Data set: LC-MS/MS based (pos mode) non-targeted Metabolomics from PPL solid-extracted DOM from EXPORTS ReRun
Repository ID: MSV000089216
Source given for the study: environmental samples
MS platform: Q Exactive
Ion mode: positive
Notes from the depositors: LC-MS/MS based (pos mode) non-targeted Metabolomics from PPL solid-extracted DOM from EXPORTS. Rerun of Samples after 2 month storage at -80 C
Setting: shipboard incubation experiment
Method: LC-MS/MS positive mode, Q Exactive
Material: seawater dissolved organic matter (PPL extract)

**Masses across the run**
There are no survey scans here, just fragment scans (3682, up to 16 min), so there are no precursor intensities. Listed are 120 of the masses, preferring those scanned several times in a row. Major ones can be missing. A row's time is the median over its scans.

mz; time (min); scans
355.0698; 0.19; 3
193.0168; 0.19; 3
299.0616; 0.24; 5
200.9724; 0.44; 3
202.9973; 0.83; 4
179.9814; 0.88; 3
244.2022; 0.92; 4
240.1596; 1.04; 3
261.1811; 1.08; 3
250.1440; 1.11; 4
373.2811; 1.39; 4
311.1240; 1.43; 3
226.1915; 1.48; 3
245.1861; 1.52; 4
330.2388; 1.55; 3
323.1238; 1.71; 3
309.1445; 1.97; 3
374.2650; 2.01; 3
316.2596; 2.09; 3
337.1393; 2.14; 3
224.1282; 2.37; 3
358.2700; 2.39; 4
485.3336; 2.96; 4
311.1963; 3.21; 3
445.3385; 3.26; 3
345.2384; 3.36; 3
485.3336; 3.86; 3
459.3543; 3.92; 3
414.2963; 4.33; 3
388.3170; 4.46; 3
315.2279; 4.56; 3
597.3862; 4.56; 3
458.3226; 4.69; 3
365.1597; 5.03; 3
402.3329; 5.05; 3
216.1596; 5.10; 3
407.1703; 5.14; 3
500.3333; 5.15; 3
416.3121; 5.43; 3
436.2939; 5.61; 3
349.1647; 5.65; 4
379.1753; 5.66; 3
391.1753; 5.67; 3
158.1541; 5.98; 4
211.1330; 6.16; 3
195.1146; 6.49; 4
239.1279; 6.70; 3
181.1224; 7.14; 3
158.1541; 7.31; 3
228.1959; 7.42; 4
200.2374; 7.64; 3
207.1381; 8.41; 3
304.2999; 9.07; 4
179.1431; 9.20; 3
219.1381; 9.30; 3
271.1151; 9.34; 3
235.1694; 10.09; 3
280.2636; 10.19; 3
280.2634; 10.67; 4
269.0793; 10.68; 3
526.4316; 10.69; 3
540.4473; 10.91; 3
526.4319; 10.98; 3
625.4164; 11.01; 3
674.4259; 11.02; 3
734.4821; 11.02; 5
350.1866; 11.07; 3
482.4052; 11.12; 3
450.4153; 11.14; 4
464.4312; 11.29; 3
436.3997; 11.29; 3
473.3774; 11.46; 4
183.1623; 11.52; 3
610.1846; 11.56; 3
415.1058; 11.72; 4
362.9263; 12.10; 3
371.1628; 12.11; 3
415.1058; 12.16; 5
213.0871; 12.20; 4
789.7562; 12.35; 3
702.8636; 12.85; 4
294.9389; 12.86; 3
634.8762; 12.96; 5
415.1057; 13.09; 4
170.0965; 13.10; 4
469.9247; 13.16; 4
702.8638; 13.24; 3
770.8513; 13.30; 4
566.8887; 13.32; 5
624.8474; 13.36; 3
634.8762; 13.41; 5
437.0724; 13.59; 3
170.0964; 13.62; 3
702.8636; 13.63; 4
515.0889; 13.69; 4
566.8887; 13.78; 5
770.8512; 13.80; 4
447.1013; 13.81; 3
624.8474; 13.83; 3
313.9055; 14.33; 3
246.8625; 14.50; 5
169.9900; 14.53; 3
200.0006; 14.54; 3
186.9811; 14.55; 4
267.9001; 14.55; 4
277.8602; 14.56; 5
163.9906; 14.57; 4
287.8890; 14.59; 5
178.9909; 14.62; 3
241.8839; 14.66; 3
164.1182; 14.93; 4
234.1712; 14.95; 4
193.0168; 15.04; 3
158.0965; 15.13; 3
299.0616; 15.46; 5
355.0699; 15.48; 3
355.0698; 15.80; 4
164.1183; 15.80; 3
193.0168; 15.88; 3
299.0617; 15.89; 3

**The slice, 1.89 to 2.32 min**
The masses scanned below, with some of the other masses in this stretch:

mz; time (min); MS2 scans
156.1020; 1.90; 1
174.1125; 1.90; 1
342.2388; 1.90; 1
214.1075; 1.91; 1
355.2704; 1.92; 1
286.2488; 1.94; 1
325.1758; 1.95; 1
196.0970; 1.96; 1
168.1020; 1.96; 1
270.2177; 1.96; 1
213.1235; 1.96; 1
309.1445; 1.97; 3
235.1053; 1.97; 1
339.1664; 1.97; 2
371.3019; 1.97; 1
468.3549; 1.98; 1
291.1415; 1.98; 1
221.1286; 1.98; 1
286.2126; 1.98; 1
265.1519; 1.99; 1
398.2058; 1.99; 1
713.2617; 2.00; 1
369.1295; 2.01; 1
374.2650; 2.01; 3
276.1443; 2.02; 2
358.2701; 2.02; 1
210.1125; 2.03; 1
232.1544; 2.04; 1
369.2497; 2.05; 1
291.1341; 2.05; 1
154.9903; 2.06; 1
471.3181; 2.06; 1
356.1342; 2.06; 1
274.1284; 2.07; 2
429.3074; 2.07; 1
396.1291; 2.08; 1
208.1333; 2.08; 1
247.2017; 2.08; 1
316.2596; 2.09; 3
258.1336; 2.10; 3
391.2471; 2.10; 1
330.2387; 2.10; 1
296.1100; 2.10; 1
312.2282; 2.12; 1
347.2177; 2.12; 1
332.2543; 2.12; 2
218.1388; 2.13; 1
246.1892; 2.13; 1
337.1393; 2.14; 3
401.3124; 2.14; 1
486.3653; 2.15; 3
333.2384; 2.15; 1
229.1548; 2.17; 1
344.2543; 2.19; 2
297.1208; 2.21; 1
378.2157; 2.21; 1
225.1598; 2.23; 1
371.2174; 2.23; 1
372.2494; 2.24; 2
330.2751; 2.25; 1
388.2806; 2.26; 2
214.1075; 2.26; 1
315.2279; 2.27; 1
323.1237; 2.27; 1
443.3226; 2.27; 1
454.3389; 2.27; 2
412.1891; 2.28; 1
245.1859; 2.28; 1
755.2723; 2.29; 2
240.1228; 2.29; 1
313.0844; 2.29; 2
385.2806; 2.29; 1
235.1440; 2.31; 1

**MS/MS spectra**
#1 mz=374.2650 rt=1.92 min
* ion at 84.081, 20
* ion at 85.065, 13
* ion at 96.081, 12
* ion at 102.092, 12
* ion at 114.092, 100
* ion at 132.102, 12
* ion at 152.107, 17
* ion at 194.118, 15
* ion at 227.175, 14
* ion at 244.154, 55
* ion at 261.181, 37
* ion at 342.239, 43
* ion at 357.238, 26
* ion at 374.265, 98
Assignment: Likely formula C18H35N3O5 ([M+H]+, ion C18H36N3O5+). Confidence 0.94.
Peak formulas, by exact mass: 84.081: C5H10N+; 85.065: C5H9O+; 96.081: C6H10N+; 102.092: C5H12NO+; 114.092: C6H12NO+; 132.102: C6H14NO2+; 152.107: C9H14NO+; 194.118: C11H16NO2+; 227.175: C12H23N2O2+ (loss of C6H13NO3); 244.154: C12H22NO4+ (loss of C6H14N2O); 261.181: C12H25N2O4+ (loss of C6H11NO); 374.265: C18H36N3O5+ (precursor)

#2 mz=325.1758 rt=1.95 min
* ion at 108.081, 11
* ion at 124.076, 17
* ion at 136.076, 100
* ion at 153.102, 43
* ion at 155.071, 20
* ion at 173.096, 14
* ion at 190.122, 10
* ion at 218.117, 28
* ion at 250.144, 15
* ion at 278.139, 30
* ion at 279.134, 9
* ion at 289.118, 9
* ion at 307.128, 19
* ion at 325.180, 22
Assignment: Ion formula probably C16H25N2O5+. Confidence 0.60.
Peak formulas, by exact mass: 108.081: C7H10N+; 124.076: C7H10NO+; 136.076: C8H10NO+ (loss of C8H15NO4); 153.102: C8H13N2O+ (loss of C8H12O4); 155.071: C8H11O3+ (loss of C8H14N2O2); 173.096: C12H13O+ (loss of C4H12N2O4); 190.122: C12H16NO+ (loss of C4H9NO4); 218.117: C13H16NO2+ (loss of C3H9NO3); 278.139: C15H20NO4+ (loss of CH5NO); 279.134: C14H19N2O4+ (loss of C2H6O); 325.180: C16H25N2O5+ (precursor)

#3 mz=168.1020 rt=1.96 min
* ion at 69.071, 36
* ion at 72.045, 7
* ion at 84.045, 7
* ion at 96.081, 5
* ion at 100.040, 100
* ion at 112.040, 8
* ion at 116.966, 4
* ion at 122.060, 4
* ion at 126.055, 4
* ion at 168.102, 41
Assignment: The ion is C9H14NO2+. Confidence 0.99.
Peak formulas, by exact mass: 69.071: C5H9+ (loss of C4H5NO2); 72.045: C3H6NO+ (loss of C6H8O); 84.045: C4H6NO+ (loss of C5H8O); 96.081: C6H10N+ (loss of C3H4O2); 100.040: C4H6NO2+ (loss of C5H8); 112.040: C5H6NO2+ (loss of C4H8); 122.060: C7H8NO+ (loss of C2H6O); 126.055: C6H8NO2+ (loss of C3H6); 168.102: C9H14NO2+ (precursor)

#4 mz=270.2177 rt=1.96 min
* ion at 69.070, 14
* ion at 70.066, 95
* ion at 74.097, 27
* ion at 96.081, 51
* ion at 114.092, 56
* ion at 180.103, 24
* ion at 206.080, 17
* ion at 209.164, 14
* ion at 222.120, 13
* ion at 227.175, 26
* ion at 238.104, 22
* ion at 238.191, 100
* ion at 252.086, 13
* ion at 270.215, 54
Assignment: Precursor loses CH4O to 238.191. Fragments with one fitting formula: 114.092 C6H12NO+, 96.081 C6H10N+, 74.097 C4H12N+, 70.066 C4H8N+, 69.070 C5H9+. Possible markers: 70.066 (proline immonium).

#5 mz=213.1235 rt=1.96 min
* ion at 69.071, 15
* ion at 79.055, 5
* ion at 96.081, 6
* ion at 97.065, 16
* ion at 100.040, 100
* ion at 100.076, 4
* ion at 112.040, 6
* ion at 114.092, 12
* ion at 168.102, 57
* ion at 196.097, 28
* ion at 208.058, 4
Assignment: Likely formula C10H16N2O3 ([M+H]+, ion C10H17N2O3+). Confidence 0.74.
Peak formulas, by exact mass: 69.071: C5H9+ (loss of C5H8N2O3); 79.055: C6H7+ (loss of C4H10N2O3); 96.081: C6H10N+ (loss of C4H7NO3); 97.065: C6H9O+ (loss of C4H8N2O2); 100.040: C4H6NO2+ (loss of C6H11NO); 100.076: C5H10NO+ (loss of C5H7NO2); 112.040: C5H6NO2+ (loss of C5H11NO); 114.092: C6H12NO+ (loss of C4H5NO2); 168.102: C9H14NO2+ (loss of CH3NO); 196.097: C10H14NO3+ (loss of NH3)

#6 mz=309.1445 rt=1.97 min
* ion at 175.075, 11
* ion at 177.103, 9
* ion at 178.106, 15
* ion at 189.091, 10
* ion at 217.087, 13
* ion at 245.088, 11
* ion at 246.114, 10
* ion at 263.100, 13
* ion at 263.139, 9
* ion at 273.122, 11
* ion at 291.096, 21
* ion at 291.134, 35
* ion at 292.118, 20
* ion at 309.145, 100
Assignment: The ion is C15H21N2O5+. Confidence 0.94.
Peak formulas, by exact mass: 175.075: C11H11O2+ (loss of C4H10N2O3); 177.103: C10H13N2O+ (loss of C5H8O4); 189.091: C12H13O2+ (loss of C3H8N2O3); 217.087: C13H13O3+ (loss of C2H8N2O2); 246.114: C14H16NO3+ (loss of CH5NO2); 291.134: C15H19N2O4+ (loss of H2O); 292.118: C15H18NO5+ (loss of NH3); 309.145: C15H21N2O5+ (precursor)

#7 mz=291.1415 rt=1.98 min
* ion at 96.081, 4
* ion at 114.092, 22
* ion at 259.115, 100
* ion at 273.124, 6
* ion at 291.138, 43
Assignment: Precursor loses CH4O to 259.115. Fragments with one fitting formula: 114.092 C6H12NO+.

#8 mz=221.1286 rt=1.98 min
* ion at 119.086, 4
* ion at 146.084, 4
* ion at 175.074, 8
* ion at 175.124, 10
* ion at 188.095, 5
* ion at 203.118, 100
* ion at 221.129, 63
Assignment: Likely formula C12H16N2O2 ([M+H]+, ion C12H17N2O2+). Confidence 0.77.
Peak formulas, by exact mass: 119.086: C9H11+ (loss of C3H6N2O2); 175.124: C11H15N2+ (loss of CH2O2); 203.118: C12H15N2O+ (loss of H2O); 221.129: C12H17N2O2+ (precursor)

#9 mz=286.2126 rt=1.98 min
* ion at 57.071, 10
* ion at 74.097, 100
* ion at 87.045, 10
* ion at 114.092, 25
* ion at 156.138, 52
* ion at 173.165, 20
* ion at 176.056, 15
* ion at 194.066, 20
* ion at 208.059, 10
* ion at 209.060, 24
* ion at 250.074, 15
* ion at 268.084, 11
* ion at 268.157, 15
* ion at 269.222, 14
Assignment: Ion formula probably C14H28N3O3+. Confidence 0.81.
Peak formulas, by exact mass: 57.071: C4H9+; 74.097: C4H12N+; 87.045: C4H7O2+ (loss of C10H21N3O); 114.092: C6H12NO+ (loss of C8H16N2O2); 156.138: C9H18NO+ (loss of C5H10N2O2); 173.165: C9H21N2O+ (loss of C5H7NO2)

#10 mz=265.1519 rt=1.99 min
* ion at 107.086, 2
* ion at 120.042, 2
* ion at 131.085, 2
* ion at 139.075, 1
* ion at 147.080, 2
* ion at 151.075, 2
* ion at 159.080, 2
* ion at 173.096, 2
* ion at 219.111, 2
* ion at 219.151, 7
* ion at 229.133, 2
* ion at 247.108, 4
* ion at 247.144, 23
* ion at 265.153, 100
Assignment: Fragments with one fitting formula: 107.086 C8H11+.

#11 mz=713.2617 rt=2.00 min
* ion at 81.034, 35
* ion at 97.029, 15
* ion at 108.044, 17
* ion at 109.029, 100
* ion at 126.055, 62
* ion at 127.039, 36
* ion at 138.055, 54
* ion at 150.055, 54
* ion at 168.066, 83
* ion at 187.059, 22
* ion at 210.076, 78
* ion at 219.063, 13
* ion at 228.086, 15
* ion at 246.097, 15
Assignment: Ion formula probably C28H45N2O19+. Confidence 0.54.
Peak formulas, by exact mass: 81.034: C5H5O+; 97.029: C5H5O2+; 108.044: C6H6NO+; 109.029: C6H5O2+; 126.055: C6H8NO2+; 127.039: C6H7O3+; 138.055: C7H8NO2+; 150.055: C8H8NO2+; 168.066: C8H10NO3+; 210.076: C10H12NO4+

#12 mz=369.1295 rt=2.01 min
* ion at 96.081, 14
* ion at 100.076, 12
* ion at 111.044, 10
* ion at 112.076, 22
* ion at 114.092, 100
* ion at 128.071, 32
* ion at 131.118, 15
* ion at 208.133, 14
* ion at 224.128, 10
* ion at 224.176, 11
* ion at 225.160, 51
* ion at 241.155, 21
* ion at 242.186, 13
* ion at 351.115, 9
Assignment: Fragments with one fitting formula: 131.118 C6H15N2O+, 128.071 C6H10NO2+, 114.092 C6H12NO+, 112.076 C6H10NO+, 111.044 C6H7O2+, 100.076 C5H10NO+, 96.081 C6H10N+.

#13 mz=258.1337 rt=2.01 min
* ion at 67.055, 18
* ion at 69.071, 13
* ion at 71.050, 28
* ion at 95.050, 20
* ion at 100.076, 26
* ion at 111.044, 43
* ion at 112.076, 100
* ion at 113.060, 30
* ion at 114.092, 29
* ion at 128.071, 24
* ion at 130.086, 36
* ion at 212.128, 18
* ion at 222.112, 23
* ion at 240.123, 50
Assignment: The ion is C12H20NO5+. Confidence 1.00.
Peak formulas, by exact mass: 67.055: C5H7+ (loss of C7H13NO5); 69.071: C5H9+ (loss of C7H11NO5); 71.050: C4H7O+ (loss of C8H13NO4); 95.050: C6H7O+ (loss of C6H13NO4); 100.076: C5H10NO+ (loss of C7H10O4); 111.044: C6H7O2+ (loss of C6H13NO3); 112.076: C6H10NO+ (loss of C6H10O4); 113.060: C6H9O2+ (loss of C6H11NO3); 114.092: C6H12NO+ (loss of C6H8O4); 128.071: C6H10NO2+ (loss of C6H10O3); 130.086: C6H12NO2+ (loss of C6H8O3); 222.112: C12H16NO3+ (loss of 2 H2O); 240.123: C12H18NO4+ (loss of H2O)

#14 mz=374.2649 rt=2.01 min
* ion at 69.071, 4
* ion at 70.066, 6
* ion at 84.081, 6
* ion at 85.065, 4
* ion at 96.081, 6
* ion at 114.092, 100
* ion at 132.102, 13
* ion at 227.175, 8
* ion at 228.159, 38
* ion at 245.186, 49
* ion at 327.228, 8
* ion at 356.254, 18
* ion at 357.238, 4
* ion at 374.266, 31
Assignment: Likely formula C18H35N3O5 ([M+H]+, ion C18H36N3O5+). Confidence 0.99.
Peak formulas, by exact mass: 69.071: C5H9+; 70.066: C4H8N+; 84.081: C5H10N+; 85.065: C5H9O+; 96.081: C6H10N+; 114.092: C6H12NO+; 132.102: C6H14NO2+; 227.175: C12H23N2O2+ (loss of C6H13NO3); 228.159: C12H22NO3+ (loss of C6H14N2O2); 245.186: C12H25N2O3+ (loss of C6H11NO2); 374.266: C18H36N3O5+ (precursor)

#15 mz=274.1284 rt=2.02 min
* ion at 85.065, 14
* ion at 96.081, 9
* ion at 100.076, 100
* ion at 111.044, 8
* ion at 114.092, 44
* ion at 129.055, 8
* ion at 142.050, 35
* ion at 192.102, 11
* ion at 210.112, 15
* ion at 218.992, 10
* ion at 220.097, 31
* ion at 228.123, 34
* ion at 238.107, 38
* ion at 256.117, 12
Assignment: Likely formula C12H19NO6 ([M+H]+, ion C12H20NO6+). Confidence 0.86.
Peak formulas, by exact mass: 85.065: C5H9O+ (loss of C7H11NO5); 96.081: C6H10N+ (loss of C6H10O6); 100.076: C5H10NO+ (loss of C7H10O5); 111.044: C6H7O2+ (loss of C6H13NO4); 114.092: C6H12NO+ (loss of C6H8O5); 129.055: C6H9O3+ (loss of C6H11NO3); 142.050: C6H8NO3+ (loss of C6H12O3); 192.102: C11H14NO2+; 210.112: C11H16NO3+ (loss of CH2O2 + H2O); 220.097: C12H14NO3+ (loss of 3 H2O); 228.123: C11H18NO4+ (loss of CH2O2); 238.107: C12H16NO4+ (loss of 2 H2O)

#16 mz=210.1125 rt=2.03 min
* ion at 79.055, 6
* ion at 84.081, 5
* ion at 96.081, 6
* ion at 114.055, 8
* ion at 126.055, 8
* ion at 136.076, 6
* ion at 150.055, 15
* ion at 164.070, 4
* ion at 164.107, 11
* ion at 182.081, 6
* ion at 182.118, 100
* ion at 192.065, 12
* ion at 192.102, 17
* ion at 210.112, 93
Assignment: The ion is C11H16NO3+. May be an in-source fragment. Confidence 1.00.
Peak formulas, by exact mass: 79.055: C6H7+ (loss of C5H9NO3); 84.081: C5H10N+ (loss of C6H6O3); 96.081: C6H10N+ (loss of C5H6O3); 114.055: C5H8NO2+ (loss of C6H8O); 126.055: C6H8NO2+ (loss of C5H8O); 136.076: C8H10NO+ (loss of C3H6O2); 150.055: C8H8NO2+ (loss of C3H8O); 164.070: C9H10NO2+ (loss of C2H6O); 164.107: C10H14NO+ (loss of CH2O2); 182.081: C9H12NO3+ (loss of C2H4); 182.118: C10H16NO2+ (loss of CO); 192.102: C11H14NO2+ (loss of H2O); 210.112: C11H16NO3+ (precursor)

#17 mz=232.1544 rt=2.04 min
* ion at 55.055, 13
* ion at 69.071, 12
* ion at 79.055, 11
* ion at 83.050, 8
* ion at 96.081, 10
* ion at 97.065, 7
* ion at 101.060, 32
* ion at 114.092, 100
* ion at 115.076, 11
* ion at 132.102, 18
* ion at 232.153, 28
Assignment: The ion is C11H22NO4+. Confidence 1.00.
Peak formulas, by exact mass: 55.055: C4H7+ (loss of C7H15NO4); 69.071: C5H9+ (loss of C6H13NO4); 79.055: C6H7+; 83.050: C5H7O+ (loss of C6H15NO3); 96.081: C6H10N+ (loss of C5H12O4); 97.065: C6H9O+ (loss of C5H13NO3); 101.060: C5H9O2+ (loss of C6H13NO2); 114.092: C6H12NO+ (loss of C5H10O3); 115.076: C6H11O2+ (loss of C5H11NO2); 132.102: C6H14NO2+ (loss of C5H8O2); 232.153: C11H22NO4+ (precursor)

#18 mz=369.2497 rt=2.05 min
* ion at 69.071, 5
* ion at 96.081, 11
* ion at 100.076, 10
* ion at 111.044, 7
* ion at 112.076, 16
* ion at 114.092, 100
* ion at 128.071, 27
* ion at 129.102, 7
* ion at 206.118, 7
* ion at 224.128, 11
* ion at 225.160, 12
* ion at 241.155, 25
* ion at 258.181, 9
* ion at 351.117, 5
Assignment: Likely formula C18H32N4O4 ([M+H]+, ion C18H33N4O4+). Confidence 0.77.
Peak formulas, by exact mass: 69.071: C5H9+; 96.081: C6H10N+; 100.076: C5H10NO+; 111.044: C6H7O2+; 112.076: C6H10NO+; 114.092: C6H12NO+; 128.071: C6H10NO2+; 129.102: C6H13N2O+; 206.118: C12H16NO2+ (loss of C6H17N3O2); 225.160: C12H21N2O2+ (loss of C6H12N2O2); 241.155: C12H21N2O3+ (loss of C6H12N2O); 258.181: C12H24N3O3+ (loss of C6H9NO)

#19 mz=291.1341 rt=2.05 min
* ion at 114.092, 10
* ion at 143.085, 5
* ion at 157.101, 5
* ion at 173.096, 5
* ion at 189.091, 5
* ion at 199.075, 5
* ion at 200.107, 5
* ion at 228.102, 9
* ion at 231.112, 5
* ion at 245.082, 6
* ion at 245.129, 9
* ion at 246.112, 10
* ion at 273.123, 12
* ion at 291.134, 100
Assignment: The ion is C15H19N2O4+. Confidence 0.92.
Peak formulas, by exact mass: 114.092: C6H12NO+ (loss of C9H7NO3); 143.085: C11H11+ (loss of C4H8N2O4); 157.101: C12H13+ (loss of C3H6N2O4); 173.096: C12H13O+ (loss of C3H6N2O3); 189.091: C12H13O2+ (loss of C3H6N2O2); 199.075: C13H11O2+ (loss of C2H8N2O2); 200.107: C13H14NO+ (loss of C2H5NO3); 228.102: C14H14NO2+ (loss of CH5NO2); 245.082: C14H13O4+ (loss of CH6N2); 245.129: C14H17N2O2+ (loss of CH2O2); 246.112: C14H16NO3+ (loss of CH3NO); 273.123: C15H17N2O3+ (loss of H2O); 291.134: C15H19N2O4+ (precursor)

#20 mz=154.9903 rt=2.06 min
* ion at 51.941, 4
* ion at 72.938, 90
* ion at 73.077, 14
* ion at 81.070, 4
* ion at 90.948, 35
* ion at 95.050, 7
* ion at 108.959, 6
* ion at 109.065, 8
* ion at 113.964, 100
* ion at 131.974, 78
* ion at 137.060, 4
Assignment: Reads as inorganic or metal-containing ion. Confidence 0.80.

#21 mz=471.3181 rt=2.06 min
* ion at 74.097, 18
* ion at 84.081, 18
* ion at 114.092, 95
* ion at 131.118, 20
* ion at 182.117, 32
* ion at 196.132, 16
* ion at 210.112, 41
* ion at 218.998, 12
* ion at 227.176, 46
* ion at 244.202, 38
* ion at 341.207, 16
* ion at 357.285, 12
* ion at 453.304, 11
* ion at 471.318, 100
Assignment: Fragments with one fitting formula: 114.092 C6H12NO+, 84.081 C5H10N+, 74.097 C4H12N+. Possible markers: 84.081 (lysine or pipecolate immonium).

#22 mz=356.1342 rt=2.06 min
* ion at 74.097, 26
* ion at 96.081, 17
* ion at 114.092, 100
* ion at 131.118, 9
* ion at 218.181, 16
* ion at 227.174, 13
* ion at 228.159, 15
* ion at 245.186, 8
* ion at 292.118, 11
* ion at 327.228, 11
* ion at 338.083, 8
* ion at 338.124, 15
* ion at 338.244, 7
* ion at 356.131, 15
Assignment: Ion formula probably C16H22NO8+. Confidence 0.60.
Peak formulas, by exact mass: 74.097: C4H12N+; 96.081: C6H10N+; 114.092: C6H12NO+; 292.118: C15H18NO5+ (loss of CH2O2 + H2O); 338.124: C16H20NO7+ (loss of H2O); 356.131: C16H22NO8+ (precursor)

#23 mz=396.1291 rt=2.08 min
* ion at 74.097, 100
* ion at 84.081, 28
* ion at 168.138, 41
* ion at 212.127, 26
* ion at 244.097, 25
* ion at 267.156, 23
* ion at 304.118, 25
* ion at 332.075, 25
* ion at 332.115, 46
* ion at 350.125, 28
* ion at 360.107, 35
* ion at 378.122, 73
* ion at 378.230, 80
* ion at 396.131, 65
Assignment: Precursor loses CH2O2 to 350.125, CH2O2 + H2O to 332.115. Fragments with one fitting formula: 84.081 C5H10N+, 74.097 C4H12N+. Possible markers: 84.081 (lysine or pipecolate immonium).

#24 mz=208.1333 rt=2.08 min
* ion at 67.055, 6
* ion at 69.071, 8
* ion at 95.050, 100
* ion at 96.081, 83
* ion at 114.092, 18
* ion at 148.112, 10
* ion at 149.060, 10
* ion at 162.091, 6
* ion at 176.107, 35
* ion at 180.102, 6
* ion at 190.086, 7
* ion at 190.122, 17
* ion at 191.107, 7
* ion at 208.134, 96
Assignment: The ion is C12H18NO2+. Confidence 0.99.
Peak formulas, by exact mass: 67.055: C5H7+ (loss of C7H11NO2); 69.071: C5H9+ (loss of C7H9NO2); 95.050: C6H7O+ (loss of C6H11NO); 96.081: C6H10N+ (loss of C6H8O2); 114.092: C6H12NO+ (loss of C6H6O); 148.112: C10H14N+ (loss of C2H4O2); 149.060: C9H9O2+ (loss of C3H9N); 162.091: C10H12NO+ (loss of C2H6O); 176.107: C11H14NO+ (loss of CH4O); 180.102: C10H14NO2+ (loss of C2H4); 190.122: C12H16NO+ (loss of H2O); 191.107: C12H15O2+ (loss of NH3); 208.134: C12H18NO2+ (precursor)

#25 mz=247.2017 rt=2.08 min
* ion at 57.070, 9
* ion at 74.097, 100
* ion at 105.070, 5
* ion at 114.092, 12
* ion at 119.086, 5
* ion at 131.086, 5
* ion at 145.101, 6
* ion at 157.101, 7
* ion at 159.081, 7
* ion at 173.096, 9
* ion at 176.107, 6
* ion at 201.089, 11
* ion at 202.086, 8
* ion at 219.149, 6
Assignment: Fragments with one fitting formula: 114.092 C6H12NO+, 74.097 C4H12N+, 57.070 C4H9+. Formula candidates: C12H27N2O3+, score 0.29.

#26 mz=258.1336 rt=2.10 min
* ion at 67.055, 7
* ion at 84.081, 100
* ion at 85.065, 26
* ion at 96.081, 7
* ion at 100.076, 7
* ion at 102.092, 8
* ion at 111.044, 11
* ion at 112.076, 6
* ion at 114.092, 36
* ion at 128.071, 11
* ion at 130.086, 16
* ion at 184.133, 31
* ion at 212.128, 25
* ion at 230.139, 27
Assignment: The ion is C12H20NO5+. Confidence 1.00.
Peak formulas, by exact mass: 67.055: C5H7+ (loss of C7H13NO5); 84.081: C5H10N+ (loss of C7H10O5); 85.065: C5H9O+ (loss of C7H11NO4); 96.081: C6H10N+ (loss of C6H10O5); 100.076: C5H10NO+ (loss of C7H10O4); 102.092: C5H12NO+ (loss of C7H8O4); 111.044: C6H7O2+ (loss of C6H13NO3); 112.076: C6H10NO+ (loss of C6H10O4); 114.092: C6H12NO+ (loss of C6H8O4); 128.071: C6H10NO2+ (loss of C6H10O3); 130.086: C6H12NO2+ (loss of C6H8O3); 184.133: C10H18NO2+ (loss of C2H2O3); 212.128: C11H18NO3+ (loss of CH2O2); 230.139: C11H20NO4+ (loss of CO)

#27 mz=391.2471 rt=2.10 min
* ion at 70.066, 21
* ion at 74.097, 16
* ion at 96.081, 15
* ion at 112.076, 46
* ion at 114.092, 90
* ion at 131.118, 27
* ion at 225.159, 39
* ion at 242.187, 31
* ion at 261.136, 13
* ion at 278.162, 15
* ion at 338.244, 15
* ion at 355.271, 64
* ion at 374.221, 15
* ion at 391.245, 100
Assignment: Precursor loses NH3 to 374.221, HCl to 355.271. Fragments with one fitting formula: 131.118 C6H15N2O+, 114.092 C6H12NO+, 112.076 C6H10NO+, 96.081 C6H10N+, 74.097 C4H12N+, 70.066 C4H8N+. Possible markers: 70.066 (proline immonium). Formula candidates: C18H36ClN4O3+, score 0.08.

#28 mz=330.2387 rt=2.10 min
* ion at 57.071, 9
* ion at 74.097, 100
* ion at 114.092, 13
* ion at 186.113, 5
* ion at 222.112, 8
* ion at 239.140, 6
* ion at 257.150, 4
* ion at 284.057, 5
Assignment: The ion is C16H32N3O4+. Confidence 0.94.
Peak formulas, by exact mass: 57.071: C4H9+; 74.097: C4H12N+; 114.092: C6H12NO+; 186.113: C9H16NO3+ (loss of C7H16N2O); 257.150: C12H21N2O4+ (loss of C4H11N)

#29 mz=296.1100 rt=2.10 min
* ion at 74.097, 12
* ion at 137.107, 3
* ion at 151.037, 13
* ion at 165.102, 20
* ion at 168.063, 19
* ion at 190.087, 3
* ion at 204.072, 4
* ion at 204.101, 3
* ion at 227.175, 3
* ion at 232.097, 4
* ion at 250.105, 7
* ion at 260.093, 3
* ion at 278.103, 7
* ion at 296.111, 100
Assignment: Appears at about the same time as scan 15, and together they fit one molecule, C12H19NO6, as [M+H]+ there and [M+Na]+ here. Going by this scan only: Precursor loses CH2O2 to 250.105. Fragments with one fitting formula: 137.107 C8H13N2+, 74.097 C4H12N+.

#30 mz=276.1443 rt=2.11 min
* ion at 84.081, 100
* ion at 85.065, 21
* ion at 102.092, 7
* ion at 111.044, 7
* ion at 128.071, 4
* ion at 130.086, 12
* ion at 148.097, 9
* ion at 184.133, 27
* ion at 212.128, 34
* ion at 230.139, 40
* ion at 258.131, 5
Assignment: Likely formula C12H21NO6 ([M+H]+, ion C12H22NO6+). Confidence 0.99.
Peak formulas, by exact mass: 84.081: C5H10N+ (loss of C7H12O6); 85.065: C5H9O+ (loss of C7H13NO5); 102.092: C5H12NO+ (loss of C7H10O5); 111.044: C6H7O2+ (loss of C6H15NO4); 128.071: C6H10NO2+ (loss of C6H12O4); 130.086: C6H12NO2+ (loss of C6H10O4); 148.097: C6H14NO3+ (loss of C6H8O3); 184.133: C10H18NO2+ (loss of C2H4O4); 212.128: C11H18NO3+ (loss of CH2O2 + H2O); 230.139: C11H20NO4+ (loss of CH2O2)

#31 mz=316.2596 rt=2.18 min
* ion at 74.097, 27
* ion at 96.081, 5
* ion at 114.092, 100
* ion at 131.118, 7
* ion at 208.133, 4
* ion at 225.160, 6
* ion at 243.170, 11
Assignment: Formula candidates: C16H34N3O3+, score 0.82. The first would be C16H33N3O3 as [M+H]+. If C16H34N3O3+: assigned ions: 243.170 C12H23N2O3+, 131.118 C6H15N2O+, 114.092 C6H12NO+, 96.081 C6H10N+, 74.097 C4H12N+.

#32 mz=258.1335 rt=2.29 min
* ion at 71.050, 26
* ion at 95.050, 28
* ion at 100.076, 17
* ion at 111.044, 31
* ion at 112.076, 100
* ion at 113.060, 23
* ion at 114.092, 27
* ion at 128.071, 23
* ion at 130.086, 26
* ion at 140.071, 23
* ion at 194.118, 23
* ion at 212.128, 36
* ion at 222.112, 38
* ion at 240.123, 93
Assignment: Appears at about the same time as scan 30, and the two masses fit one molecule, C12H21NO6, as [M+H]+ there and [M+H-H2O]+ here. The ion is then C12H20NO5+.
Peak formulas, by exact mass: 71.050: C4H7O+ (loss of C8H13NO4); 95.050: C6H7O+ (loss of C6H13NO4); 100.076: C5H10NO+ (loss of C7H10O4); 111.044: C6H7O2+ (loss of C6H13NO3); 112.076: C6H10NO+ (loss of C6H10O4); 113.060: C6H9O2+ (loss of C6H11NO3); 114.092: C6H12NO+ (loss of C6H8O4); 128.071: C6H10NO2+ (loss of C6H10O3); 130.086: C6H12NO2+ (loss of C6H8O3); 140.071: C7H10NO2+ (loss of C5H10O3); 194.118: C11H16NO2+ (loss of CH2O2 + H2O); 212.128: C11H18NO3+ (loss of CH2O2); 222.112: C12H16NO3+ (loss of 2 H2O); 240.123: C12H18NO4+ (loss of H2O)

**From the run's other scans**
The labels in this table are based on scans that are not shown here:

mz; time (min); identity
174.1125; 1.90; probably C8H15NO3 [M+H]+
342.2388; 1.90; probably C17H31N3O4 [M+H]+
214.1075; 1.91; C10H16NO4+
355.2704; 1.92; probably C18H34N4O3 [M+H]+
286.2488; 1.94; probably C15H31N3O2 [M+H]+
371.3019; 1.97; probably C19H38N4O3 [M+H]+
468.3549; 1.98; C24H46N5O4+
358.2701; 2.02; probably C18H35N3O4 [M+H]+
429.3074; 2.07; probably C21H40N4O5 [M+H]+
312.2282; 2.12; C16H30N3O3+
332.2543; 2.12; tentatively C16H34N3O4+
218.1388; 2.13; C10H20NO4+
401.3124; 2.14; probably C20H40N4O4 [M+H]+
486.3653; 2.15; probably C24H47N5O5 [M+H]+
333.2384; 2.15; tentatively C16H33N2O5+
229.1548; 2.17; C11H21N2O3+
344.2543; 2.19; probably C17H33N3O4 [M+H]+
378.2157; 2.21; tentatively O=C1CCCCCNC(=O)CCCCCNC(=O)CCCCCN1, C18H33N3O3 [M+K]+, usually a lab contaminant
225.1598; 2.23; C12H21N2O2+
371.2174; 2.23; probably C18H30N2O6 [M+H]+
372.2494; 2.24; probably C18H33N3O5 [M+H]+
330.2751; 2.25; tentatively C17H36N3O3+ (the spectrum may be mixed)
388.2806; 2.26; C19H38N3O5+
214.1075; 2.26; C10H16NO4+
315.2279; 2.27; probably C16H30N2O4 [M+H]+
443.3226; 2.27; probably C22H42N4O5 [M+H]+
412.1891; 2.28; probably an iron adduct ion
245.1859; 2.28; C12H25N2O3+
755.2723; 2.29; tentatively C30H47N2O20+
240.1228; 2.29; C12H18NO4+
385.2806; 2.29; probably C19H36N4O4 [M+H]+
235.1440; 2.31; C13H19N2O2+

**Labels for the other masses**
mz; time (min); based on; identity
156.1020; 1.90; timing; probably [M+H-H2O]+ of the molecule that gives 174.1125 (C8H15NO3)
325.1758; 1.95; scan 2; tentatively C16H25N2O5+
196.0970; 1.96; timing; probably [M+H-NH3]+ of the molecule that gives 213.1235 (C10H16N2O3)
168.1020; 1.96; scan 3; C9H14NO2+
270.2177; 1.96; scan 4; unknown
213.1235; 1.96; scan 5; probably C10H16N2O3 [M+H]+
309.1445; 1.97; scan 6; C15H21N2O5+
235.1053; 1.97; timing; probably [M+Na]+ of the molecule that gives 213.1235 (C10H16N2O3)
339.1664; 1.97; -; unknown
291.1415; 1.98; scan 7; unknown
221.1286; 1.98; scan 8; probably C12H16N2O2 [M+H]+
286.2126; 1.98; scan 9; tentatively C14H28N3O3+
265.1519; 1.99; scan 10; unknown
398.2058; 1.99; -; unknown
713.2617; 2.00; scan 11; tentatively C28H45N2O19+
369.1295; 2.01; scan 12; unknown
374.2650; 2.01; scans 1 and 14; probably C18H35N3O5 [M+H]+
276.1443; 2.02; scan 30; probably C12H21NO6 [M+H]+
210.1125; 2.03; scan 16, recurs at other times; C11H16NO3+ (perhaps background, or a peak's tail)
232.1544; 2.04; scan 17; C11H22NO4+
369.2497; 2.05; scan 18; probably C18H32N4O4 [M+H]+
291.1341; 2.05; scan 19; C15H19N2O4+
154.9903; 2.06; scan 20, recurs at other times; probably an inorganic or metal-containing ion (perhaps background, or a peak's tail)
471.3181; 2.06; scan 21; unknown
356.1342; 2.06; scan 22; tentatively C16H22NO8+
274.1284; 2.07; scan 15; probably C12H19NO6 [M+H]+
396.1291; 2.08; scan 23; unknown
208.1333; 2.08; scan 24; C12H18NO2+
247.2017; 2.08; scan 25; unknown
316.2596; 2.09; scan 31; unknown
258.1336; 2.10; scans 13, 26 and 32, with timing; probably [M+H-H2O]+ of the molecule that gives 276.1443 (C12H21NO6)
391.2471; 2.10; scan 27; unknown
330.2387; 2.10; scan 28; C16H32N3O4+
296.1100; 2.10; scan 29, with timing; probably [M+Na]+ of the molecule that gives 274.1284 (C12H19NO6)
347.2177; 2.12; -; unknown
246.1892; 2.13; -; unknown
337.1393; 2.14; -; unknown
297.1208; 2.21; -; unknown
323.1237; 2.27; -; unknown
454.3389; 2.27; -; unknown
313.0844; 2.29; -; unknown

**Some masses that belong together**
- At 1.90 min, 2 masses probably come from one molecule, C8H15NO3: 174.1125 [M+H]+ and 156.1020 [M+H-H2O]+.
- At 1.96 min, 3 masses probably come from one molecule, C10H16N2O3: 213.1235 [M+H]+, 235.1053 [M+Na]+ and 196.0970 [M+H-NH3]+.
- At 2.02 min, 2 masses probably come from one molecule, C12H21NO6: 276.1443 [M+H]+ and 258.1336 [M+H-H2O]+.
- At 2.07 min, 2 masses probably come from one molecule, C12H19NO6: 274.1284 [M+H]+ and 296.1100 [M+Na]+.